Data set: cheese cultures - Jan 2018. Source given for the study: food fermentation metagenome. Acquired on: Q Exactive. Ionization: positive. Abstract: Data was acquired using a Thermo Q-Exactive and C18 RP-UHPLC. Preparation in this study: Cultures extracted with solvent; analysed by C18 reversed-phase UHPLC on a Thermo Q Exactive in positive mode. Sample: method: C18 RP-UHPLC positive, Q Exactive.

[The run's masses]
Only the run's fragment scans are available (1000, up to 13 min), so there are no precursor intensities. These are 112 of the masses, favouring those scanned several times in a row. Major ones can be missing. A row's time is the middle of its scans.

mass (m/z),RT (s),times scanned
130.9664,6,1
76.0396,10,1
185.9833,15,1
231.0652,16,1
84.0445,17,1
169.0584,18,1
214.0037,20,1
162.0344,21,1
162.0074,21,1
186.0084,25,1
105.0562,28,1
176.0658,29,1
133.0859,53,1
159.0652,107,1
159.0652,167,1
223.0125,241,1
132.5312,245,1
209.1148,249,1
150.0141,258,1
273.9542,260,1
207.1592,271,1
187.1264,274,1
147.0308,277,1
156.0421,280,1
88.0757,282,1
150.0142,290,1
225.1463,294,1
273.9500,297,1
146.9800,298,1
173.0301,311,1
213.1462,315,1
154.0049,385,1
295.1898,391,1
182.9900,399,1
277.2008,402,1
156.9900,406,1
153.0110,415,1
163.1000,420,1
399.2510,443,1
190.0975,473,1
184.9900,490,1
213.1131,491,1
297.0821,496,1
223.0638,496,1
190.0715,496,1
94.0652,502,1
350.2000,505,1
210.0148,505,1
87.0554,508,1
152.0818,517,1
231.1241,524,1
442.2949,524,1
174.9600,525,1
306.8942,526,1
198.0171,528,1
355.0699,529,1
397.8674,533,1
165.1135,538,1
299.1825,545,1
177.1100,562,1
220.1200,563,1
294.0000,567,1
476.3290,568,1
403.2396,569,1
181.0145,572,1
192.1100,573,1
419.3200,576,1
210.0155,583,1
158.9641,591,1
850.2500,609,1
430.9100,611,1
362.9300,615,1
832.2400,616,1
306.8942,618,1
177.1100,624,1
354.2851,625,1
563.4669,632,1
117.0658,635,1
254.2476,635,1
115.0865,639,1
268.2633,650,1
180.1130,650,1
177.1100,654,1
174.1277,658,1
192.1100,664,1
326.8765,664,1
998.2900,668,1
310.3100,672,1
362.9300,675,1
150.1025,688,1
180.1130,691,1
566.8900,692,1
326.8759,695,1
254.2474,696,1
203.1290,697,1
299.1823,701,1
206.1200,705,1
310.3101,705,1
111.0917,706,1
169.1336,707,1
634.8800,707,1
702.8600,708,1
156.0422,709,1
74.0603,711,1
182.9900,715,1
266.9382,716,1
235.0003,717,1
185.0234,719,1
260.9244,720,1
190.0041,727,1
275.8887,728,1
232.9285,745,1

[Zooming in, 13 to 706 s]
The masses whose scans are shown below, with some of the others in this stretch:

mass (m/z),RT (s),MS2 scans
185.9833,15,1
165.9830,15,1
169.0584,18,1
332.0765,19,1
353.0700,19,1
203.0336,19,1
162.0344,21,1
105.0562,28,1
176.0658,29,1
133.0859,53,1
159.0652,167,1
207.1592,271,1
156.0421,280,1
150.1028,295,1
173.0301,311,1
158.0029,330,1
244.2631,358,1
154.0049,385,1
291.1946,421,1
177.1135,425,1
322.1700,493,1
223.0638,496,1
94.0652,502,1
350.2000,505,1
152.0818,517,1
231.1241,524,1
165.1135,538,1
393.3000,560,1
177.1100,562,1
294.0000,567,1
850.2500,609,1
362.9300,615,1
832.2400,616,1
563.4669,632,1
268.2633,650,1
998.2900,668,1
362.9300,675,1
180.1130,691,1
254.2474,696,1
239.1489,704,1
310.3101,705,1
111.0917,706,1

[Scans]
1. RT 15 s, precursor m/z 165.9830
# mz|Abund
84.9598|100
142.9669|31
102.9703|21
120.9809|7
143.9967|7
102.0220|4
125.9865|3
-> Likely inorganic or metal-containing ion.

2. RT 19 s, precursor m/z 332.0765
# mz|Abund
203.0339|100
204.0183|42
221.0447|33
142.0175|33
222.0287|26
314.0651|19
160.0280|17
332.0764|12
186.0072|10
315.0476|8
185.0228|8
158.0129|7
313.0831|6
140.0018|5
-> Likely calcium adduct ion: CaC10H21O8Na+.

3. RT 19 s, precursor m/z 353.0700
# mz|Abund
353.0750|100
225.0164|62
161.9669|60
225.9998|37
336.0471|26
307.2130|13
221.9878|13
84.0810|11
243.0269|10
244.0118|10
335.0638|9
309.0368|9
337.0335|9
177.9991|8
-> Likely iron adduct ion: FeC10H23N3O5S+.

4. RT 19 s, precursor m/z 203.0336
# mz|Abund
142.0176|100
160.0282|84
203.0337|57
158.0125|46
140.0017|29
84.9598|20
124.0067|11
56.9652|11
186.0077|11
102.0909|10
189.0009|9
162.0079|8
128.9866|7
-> Likely calcium adduct ion: CaC5H11N2O4+.

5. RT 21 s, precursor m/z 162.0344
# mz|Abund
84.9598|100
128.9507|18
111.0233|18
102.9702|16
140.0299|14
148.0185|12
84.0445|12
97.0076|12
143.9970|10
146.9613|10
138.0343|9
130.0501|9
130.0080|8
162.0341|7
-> Likely calcium adduct ion: CaC6H8N3+.

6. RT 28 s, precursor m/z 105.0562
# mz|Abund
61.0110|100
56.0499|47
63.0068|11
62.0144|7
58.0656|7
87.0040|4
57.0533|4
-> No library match. No confident formula.

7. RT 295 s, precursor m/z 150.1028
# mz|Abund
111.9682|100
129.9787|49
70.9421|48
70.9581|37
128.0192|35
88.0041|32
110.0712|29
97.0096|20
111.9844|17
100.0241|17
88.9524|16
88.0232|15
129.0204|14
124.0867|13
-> Best ion formula, uncertain: C8H12N3+. The call may need more than this one scan. Some main peaks are unassigned, so the spectrum may be mixed.

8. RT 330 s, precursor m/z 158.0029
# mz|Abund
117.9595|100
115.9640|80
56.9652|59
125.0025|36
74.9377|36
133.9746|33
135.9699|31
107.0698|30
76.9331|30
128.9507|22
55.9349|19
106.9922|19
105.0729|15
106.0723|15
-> Likely inorganic or metal-containing ion.

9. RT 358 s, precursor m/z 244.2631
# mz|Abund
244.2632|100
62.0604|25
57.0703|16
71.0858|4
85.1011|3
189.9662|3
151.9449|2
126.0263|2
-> Likely formula C15H33NO ([M+H]+, ion C15H34NO+).
Fragment ions:
- 57.0703: C4H9+
- 62.0604: C2H8NO+
- 71.0858: C5H11+
- 85.1011: C6H13+
- 244.2632: C15H34NO+ precursor
Ranked candidates for C15H33NO [M+H]+:
- 2-(tridecan-2-ylamino)ethanol, CCCCCCCCCCCC(C)NCCO: 0.16
- something else: 0.84

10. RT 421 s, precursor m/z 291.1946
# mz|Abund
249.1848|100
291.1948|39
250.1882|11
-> Ion formula C18H27O3+; adduct and structure open.
Fragment ions:
- 249.1848: C16H25O2+ (loss of C2H2O)
- 291.1948: C18H27O3+ precursor

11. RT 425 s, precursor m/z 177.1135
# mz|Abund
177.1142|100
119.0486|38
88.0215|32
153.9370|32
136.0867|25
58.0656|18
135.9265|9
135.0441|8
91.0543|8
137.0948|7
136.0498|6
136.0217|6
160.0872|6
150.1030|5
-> Ion formula C9H13N4+; adduct and structure open. This ion alone may not settle the call.
Fragment ions:
- 58.0656: C3H8N+
- 91.0543: C7H7+ (loss of C2H6N4)
- 119.0486: C6H5N3+•
- 136.0867: C7H10N3+ (loss of C2H3N)
- 137.0948: C7H11N3+•
- 150.1030: C8H12N3+ (loss of HCN)
- 160.0872: C9H10N3+ (loss of NH3)
- 177.1142: C9H13N4+ precursor

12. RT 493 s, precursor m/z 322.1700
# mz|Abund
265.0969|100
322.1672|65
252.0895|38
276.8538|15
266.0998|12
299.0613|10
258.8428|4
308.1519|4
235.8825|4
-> Likely siloxane background ion. This scan alone may not settle the call.

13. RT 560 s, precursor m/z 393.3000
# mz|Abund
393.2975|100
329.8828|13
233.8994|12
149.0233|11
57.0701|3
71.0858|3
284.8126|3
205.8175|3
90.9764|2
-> Likely formula C22H42O4 ([M+Na]+, ion C22H42NaO4+).

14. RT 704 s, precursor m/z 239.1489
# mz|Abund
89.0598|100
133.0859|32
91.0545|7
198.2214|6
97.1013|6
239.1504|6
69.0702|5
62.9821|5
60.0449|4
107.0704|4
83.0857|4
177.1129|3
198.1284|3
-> pentaethylene glycol, OCCOCCOCCOCCOCCO; C10H22O6, [M+H]+. No standard was run. Likely class: Organooxygen compounds.
Fragment ions:
- 69.0702: C5H9+
- 89.0598: C4H9O2+ from *CCOCCO
- 91.0545: C7H7+
- 97.1013: C7H13+
- 133.0859: C6H13O3+ from *CCOCCOCCO
- 239.1504: C10H23O6+ precursor
Ranked candidates for C10H22O6 [M+H]+:
- pentaethylene glycol, OCCOCCOCCOCCOCCO: 0.95
- something else: 0.05

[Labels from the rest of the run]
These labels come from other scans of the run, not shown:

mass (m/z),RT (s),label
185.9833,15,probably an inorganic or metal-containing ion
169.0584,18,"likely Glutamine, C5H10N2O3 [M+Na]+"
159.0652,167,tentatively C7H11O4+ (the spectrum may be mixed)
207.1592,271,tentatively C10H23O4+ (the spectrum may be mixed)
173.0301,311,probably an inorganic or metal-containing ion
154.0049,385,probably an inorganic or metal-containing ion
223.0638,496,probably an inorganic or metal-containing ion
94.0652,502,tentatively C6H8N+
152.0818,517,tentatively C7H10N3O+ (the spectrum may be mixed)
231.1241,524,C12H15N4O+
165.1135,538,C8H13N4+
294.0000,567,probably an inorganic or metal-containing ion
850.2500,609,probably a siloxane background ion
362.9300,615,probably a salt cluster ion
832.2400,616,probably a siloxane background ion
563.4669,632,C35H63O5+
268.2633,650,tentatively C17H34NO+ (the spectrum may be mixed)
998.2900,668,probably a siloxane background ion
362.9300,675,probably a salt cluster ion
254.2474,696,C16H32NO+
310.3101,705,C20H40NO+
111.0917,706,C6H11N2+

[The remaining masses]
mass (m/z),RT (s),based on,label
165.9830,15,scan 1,probably an inorganic or metal-containing ion
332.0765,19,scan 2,probably a calcium adduct ion
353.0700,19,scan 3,probably an iron adduct ion
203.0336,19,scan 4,probably a calcium adduct ion
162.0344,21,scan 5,probably a calcium adduct ion
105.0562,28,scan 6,unknown
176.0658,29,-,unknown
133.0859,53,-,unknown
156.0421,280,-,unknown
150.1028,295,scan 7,tentatively C8H12N3+ (the spectrum may be mixed)
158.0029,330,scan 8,probably an inorganic or metal-containing ion
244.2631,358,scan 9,probably C15H33NO [M+H]+
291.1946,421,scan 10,C18H27O3+
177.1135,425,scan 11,probably C9H13N4+
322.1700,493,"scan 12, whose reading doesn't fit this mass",unknown
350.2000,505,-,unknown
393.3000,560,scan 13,probably C22H42O4 [M+Na]+
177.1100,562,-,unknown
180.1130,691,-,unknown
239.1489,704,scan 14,"pentaethylene glycol, C10H22O6 [M+H]+, usually a lab contaminant"